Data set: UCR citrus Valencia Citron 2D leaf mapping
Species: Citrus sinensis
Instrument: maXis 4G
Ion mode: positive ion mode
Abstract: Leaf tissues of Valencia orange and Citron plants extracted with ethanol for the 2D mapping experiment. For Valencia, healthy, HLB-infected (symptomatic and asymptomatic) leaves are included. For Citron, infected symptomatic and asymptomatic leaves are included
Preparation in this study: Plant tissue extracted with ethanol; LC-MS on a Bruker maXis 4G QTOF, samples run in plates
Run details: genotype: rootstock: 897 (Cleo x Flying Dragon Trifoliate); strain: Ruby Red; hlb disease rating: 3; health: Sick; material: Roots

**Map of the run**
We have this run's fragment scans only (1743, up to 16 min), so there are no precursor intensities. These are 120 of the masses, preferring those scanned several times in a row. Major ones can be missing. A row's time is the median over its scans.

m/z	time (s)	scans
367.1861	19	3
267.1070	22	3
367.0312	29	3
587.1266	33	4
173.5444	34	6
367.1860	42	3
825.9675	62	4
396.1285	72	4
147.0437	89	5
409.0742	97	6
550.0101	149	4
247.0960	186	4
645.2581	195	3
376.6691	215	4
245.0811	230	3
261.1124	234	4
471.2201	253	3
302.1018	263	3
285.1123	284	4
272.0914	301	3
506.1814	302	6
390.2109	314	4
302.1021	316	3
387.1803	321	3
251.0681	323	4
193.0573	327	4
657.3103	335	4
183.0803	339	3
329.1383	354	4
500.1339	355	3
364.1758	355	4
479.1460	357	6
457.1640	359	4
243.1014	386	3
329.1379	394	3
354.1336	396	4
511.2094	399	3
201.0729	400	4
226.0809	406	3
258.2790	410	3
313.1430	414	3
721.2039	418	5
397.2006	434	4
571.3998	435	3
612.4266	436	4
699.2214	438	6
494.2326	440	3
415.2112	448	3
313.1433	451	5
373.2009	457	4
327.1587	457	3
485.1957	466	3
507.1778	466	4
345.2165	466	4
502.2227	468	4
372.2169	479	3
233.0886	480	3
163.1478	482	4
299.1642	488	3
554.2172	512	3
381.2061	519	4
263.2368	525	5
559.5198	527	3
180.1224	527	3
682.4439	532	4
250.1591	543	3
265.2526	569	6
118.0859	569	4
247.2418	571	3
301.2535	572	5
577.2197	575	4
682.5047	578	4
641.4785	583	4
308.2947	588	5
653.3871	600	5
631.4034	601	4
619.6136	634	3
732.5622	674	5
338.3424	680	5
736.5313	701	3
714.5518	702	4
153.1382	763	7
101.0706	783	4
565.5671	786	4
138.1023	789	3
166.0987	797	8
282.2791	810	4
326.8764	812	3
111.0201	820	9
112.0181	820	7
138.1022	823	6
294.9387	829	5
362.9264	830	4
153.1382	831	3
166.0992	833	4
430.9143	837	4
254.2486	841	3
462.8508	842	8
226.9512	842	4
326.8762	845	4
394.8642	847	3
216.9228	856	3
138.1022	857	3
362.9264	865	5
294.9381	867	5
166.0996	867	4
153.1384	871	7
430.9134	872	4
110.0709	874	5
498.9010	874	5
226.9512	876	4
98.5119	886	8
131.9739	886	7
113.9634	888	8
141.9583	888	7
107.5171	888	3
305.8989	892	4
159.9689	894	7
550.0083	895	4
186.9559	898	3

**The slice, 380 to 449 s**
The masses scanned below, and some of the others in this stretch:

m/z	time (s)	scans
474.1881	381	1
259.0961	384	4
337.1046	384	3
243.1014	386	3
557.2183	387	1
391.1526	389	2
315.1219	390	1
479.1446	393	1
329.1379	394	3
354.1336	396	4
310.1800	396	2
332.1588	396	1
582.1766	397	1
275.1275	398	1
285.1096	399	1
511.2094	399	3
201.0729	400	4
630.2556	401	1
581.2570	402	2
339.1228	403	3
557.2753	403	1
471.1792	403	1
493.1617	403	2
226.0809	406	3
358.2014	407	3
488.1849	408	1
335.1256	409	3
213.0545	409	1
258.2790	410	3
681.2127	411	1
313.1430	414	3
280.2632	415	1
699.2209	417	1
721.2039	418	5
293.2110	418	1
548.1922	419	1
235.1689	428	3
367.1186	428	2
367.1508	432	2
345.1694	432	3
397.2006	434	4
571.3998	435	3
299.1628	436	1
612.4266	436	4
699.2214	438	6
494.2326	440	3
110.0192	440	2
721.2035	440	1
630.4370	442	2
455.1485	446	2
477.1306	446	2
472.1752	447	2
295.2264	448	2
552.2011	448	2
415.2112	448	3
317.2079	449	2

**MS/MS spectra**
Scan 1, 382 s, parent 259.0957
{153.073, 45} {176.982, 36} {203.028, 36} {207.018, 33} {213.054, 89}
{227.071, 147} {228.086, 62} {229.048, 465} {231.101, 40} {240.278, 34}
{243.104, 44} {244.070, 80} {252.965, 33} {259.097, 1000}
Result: [M+H]+ of C15H14O4; a weak lead is Xanthoxyletin, COc1c2c(cc3oc(=O)ccc13)OC(C)(C)C=C2 or something close to it. This scan alone may not settle the call. Confidence 0.59.
Chance of each structure for C15H14O4 [M+H]+:
Xanthoxyletin, COc1c2c(cc3oc(=O)ccc13)OC(C)(C)C=C2 0.19
9-methoxy-8,8-dimethylpyrano[2,3-f]chromen-2-one, COC1=Cc2c(ccc3ccc(=O)oc23)OC1(C)C 0.10
6-methoxy-8,8-dimethyl-2H,8H-pyrano[3,2-g]chromen-2-one, COC1=CC(C)(C)Oc2cc3oc(=O)ccc3cc21 0.05
5-Methoxyseselin, COc1cc2c(c3oc(=O)ccc13)C=CC(C)(C)O2 0.04
Alloxanthoxyletin, COc1cc2oc(=O)ccc2c2c1C=CC(C)(C)O2 0.04
something else 0.58

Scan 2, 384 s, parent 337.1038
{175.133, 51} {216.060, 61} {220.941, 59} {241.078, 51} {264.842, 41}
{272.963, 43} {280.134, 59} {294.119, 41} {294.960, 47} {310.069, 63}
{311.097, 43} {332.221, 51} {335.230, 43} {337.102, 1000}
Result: The ion is C18H18NaO5+. This ion alone may not settle the call.

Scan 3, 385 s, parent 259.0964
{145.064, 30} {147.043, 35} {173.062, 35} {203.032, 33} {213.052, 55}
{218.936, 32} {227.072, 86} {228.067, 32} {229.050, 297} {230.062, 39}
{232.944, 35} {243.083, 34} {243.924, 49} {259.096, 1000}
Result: Fragments: 229.050 C13H9O4+, 227.072 C14H11O3+, 213.052 C13H9O3+. [M+H]+ of C15H14O4; a weak lead is Xanthoxyletin, COc1c2c(cc3oc(=O)ccc13)OC(C)(C)C=C2 or something close to it. Confidence 0.69. Class: Coumarins and derivatives.
Chance of each structure for C15H14O4 [M+H]+:
Xanthoxyletin, COc1c2c(cc3oc(=O)ccc13)OC(C)(C)C=C2 0.34
4-methoxy-8,8-dimethylpyrano[2,3-f]chromen-2-one, COc1cc(=O)oc2c3c(ccc12)OC(C)(C)C=C3 0.16
Alloxanthoxyletin, COc1cc2oc(=O)ccc2c2c1C=CC(C)(C)O2 0.09
5-Methoxyseselin, COc1cc2c(c3oc(=O)ccc13)C=CC(C)(C)O2 0.07
something else 0.34

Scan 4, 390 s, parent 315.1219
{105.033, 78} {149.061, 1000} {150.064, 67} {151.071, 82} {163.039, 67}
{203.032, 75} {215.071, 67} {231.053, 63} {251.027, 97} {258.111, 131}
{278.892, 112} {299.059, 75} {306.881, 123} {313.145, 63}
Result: Peaks explained: 215.071 C13H11O3+, 163.039 C9H7O3+, 105.033 C7H5O+. C18H19O5+; most likely C18H18O5 as [M+H]+. No structure assigned. Some main peaks are unassigned, so the spectrum may be mixed.

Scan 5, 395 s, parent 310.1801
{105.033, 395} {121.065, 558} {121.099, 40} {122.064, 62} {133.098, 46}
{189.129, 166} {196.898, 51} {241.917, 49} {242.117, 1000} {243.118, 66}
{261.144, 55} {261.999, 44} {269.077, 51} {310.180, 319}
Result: Fragment formulas: 242.117 C15H16NO2+, 121.065 C8H9O+. The ion is C20H24NO2+. Confidence 1.00.

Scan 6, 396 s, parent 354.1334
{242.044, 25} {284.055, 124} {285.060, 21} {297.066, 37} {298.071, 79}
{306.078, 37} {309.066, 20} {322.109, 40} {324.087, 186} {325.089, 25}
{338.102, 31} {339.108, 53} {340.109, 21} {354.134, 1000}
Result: The ion is C20H20NO5+. Confidence 1.00.

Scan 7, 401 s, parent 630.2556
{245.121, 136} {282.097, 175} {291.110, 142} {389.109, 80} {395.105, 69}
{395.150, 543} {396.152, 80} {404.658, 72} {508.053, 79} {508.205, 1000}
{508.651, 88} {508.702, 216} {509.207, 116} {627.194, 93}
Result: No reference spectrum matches. Candidate ion formulas, none certain: C32H40NO12+ 0.15.

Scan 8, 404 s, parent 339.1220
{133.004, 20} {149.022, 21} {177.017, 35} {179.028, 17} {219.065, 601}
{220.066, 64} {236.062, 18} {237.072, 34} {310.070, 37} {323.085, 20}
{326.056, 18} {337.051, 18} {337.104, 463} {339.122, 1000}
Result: C20H19O5+; most likely C20H18O5 as [M+H]+. No structure assigned. This scan alone may not settle the call. Confidence 0.93.
Chance of each structure for C20H18O5 [M+H]+:
CC1(C)C=Cc2c(cc(O)c(C(=O)C=Cc3ccc(O)cc3)c2O)O1 0.08
CC1(C)C=Cc2c(cc(O)c3c2OC(c2ccc(O)cc2)CC3=O)O1 0.03
something else 0.89

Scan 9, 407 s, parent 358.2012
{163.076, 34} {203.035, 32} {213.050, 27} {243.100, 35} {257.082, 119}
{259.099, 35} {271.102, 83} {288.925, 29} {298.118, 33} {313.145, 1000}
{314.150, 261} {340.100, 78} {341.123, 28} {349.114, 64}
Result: Peaks explained: 313.145 C19H21O4+, 257.082 C15H13O4+. The ion is C21H28NO4+. Confidence 0.96.

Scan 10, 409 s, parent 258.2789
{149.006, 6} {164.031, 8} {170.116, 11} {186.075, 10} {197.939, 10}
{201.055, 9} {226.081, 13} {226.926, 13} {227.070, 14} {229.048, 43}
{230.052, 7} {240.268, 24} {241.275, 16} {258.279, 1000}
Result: Best ion formula, uncertain: C16H36NO+. This scan alone may not settle the call.

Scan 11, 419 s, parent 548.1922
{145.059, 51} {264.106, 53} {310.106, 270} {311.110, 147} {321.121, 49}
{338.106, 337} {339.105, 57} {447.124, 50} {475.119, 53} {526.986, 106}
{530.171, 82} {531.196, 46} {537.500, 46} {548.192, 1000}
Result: C30H30NO9+; most likely C30H29NO9 as [M+H]+. No structure assigned. This scan alone may not settle the call. Confidence 0.85.
Chance of each structure for C30H29NO9 [M+H]+:
COc1cc(C2Oc3ccc4c(=O)c5c(O)cc6c(c5n(C)c4c3OC2CO)C=CC(C)(C)O6)cc(OC)c1O 0.26
something else 0.74

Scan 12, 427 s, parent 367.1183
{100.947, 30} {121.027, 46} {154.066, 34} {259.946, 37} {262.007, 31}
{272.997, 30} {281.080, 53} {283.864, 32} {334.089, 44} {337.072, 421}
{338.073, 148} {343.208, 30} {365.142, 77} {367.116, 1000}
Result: C21H19O6+; most likely C21H18O6 as [M+H]+. No structure assigned. Confidence 0.80.

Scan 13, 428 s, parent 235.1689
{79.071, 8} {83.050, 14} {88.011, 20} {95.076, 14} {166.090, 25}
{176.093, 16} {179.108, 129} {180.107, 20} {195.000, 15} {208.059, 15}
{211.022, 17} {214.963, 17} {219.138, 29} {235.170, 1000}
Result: Best ion formula, uncertain: C15H23O2+. Confidence 0.65.

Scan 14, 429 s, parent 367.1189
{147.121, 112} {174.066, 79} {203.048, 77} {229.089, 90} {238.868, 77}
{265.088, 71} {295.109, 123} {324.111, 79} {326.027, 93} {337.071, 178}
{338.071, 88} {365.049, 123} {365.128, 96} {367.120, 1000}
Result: Best ion formula, uncertain: C21H19O6+. This scan alone may not settle the call.

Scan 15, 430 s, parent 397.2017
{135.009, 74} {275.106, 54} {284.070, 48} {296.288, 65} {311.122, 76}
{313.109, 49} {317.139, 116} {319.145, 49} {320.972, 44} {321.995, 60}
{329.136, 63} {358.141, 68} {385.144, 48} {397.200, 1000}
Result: Best ion formula, uncertain: C24H29O5+.

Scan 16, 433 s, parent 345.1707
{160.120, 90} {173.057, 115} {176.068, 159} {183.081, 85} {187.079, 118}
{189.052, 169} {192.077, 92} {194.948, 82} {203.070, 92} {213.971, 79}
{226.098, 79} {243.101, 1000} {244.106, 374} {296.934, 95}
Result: C20H25O5+; most likely C20H24O5 as [M+H]+. No structure assigned. Confidence 0.78.

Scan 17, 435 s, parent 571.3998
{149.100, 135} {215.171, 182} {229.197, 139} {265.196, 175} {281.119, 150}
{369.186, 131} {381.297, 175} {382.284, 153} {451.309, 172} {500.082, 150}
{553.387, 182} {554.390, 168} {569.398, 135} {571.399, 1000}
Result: Best ion formula, uncertain: C35H55O6+. This scan alone may not settle the call. Some main peaks are unassigned, so the spectrum may be mixed.

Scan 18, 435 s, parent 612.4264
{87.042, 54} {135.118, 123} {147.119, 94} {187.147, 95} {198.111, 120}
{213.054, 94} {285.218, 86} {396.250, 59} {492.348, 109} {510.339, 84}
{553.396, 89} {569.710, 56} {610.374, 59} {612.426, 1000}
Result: Best ion formula, uncertain: C37H58NO6+. This scan alone may not settle the call. Confidence 0.81.

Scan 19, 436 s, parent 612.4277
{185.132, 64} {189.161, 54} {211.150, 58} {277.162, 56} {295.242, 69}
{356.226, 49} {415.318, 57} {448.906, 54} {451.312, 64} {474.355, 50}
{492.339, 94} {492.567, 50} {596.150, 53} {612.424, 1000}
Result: Best ion formula, uncertain: C37H58NO6+. This scan alone may not settle the call.

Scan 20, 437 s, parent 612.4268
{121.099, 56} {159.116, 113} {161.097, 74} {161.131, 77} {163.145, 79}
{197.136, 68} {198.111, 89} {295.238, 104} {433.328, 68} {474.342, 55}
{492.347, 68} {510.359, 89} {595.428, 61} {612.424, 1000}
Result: Best ion formula, uncertain: C37H58NO6+. This scan alone may not settle the call.

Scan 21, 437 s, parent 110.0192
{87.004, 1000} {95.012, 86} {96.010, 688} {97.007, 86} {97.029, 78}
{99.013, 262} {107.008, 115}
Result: Reads as inorganic or metal-containing ion. Confidence 0.81.

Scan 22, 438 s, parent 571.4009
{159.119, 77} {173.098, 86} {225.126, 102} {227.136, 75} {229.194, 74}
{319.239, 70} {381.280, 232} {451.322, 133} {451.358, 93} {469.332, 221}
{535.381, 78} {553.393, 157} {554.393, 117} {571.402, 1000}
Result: Best ion formula, uncertain: C35H55O6+. Confidence 0.58.
Chance of each structure for C35H54O6 [M+H]+:
CCC(C)C(=O)OC1CC(C)(C)CC2C3=CCC4C56CCC(O)(OC5)C(C)(C)C6CCC4(C)C3(C)CCC12C(=O)O 0.14
CCC(C)C(=O)OCC1(C)C2CCC3(C)C(CC=C4C5CC(C)(C)CCC5(C(=O)O)CCC43C)C23CCC1(O)OC3 0.03
something else 0.83

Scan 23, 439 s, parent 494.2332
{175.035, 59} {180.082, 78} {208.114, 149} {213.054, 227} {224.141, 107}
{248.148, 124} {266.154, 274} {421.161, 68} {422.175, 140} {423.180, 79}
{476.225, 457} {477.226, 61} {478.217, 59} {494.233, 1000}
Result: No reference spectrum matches. No confident formula. Neutral losses: H2O to 476.225.

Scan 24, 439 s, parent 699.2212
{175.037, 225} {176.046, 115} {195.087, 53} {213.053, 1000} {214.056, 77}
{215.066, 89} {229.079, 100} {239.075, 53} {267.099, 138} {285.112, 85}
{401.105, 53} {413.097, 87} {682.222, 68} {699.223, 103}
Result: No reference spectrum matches. Candidate ion formulas, none certain: C28H40N2NaO17+ 0.08.

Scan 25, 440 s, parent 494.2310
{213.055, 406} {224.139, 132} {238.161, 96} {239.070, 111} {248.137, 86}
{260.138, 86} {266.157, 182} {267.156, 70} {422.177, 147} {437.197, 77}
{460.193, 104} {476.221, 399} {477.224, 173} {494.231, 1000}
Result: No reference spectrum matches. Candidate ion formulas, none certain: C24H36N3O6S+ 0.20. Neutral losses: H2O to 476.221.

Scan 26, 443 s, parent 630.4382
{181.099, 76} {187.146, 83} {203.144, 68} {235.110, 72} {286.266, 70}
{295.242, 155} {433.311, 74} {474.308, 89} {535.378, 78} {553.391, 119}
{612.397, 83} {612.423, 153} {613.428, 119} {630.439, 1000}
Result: Best ion formula, uncertain: C37H60NO7+. This scan alone may not settle the call. Confidence 0.80.

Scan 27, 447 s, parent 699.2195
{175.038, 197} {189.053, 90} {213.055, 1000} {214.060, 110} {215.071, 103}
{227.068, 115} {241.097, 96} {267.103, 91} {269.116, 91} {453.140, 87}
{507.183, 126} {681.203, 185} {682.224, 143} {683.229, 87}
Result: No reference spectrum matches. Candidate ion formulas, none certain: C25H39N4O19+ 0.30; C37H35N2O12+ 0.12.

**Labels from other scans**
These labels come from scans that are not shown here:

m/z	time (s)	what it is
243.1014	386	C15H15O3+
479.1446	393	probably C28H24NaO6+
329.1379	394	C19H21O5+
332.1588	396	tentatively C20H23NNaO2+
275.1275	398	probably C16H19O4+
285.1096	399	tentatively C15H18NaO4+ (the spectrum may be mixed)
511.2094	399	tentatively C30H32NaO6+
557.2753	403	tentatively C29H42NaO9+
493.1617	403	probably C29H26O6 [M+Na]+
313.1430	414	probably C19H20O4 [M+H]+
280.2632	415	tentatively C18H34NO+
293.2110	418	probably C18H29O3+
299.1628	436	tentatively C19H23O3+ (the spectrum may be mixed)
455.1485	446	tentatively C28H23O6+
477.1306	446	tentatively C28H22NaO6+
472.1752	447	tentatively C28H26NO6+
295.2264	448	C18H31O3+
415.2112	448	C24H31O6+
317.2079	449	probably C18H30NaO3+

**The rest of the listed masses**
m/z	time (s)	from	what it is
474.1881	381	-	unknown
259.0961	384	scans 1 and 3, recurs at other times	tentatively Xanthoxyletin or an isomer, C15H14O4 [M+H]+ (perhaps background, or a peak's tail)
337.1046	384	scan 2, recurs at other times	probably C18H18NaO5+ (perhaps background, or a peak's tail)
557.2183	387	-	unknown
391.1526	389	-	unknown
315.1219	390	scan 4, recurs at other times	probably C18H18O5 [M+H]+ (the spectrum may be mixed) (perhaps background, or a peak's tail)
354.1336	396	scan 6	C20H20NO5+
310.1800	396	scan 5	C20H24NO2+
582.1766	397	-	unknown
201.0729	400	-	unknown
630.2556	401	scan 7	unknown
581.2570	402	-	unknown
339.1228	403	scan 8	probably C20H18O5 [M+H]+
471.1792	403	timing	probably [M+H]+ of the molecule that gives 493.1617 (C29H26O6)
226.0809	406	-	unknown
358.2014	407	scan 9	C21H28NO4+
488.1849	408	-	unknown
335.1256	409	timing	probably [M+Na]+ of the molecule that gives 313.1430 (C19H20O4)
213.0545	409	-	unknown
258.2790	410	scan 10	tentatively C16H36NO+
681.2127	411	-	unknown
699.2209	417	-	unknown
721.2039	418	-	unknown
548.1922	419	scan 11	probably C30H29NO9 [M+H]+
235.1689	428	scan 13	tentatively C15H23O2+
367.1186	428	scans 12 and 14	probably C21H18O6 [M+H]+
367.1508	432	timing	probably [M+Na]+ of the molecule that gives 345.1694 (C20H24O5)
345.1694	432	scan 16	probably C20H24O5 [M+H]+
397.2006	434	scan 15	tentatively C24H29O5+
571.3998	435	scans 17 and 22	tentatively C35H55O6+ (the spectrum may be mixed)
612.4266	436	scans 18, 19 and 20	tentatively C37H58NO6+
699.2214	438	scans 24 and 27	unknown
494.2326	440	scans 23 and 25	unknown
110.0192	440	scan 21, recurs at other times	probably an inorganic or metal-containing ion (perhaps background, or a peak's tail)
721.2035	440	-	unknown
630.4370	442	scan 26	tentatively C37H60NO7+
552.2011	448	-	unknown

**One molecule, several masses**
- At 403 s, 2 masses probably come from one molecule, C29H26O6: 493.1617 [M+Na]+ and 471.1792 [M+H]+.
- At 414 s, 2 masses probably come from one molecule, C19H20O4: 313.1430 [M+H]+ and 335.1256 [M+Na]+.
- At 432 s, 2 masses probably come from one molecule, C20H24O5: 345.1694 [M+H]+ and 367.1508 [M+Na]+.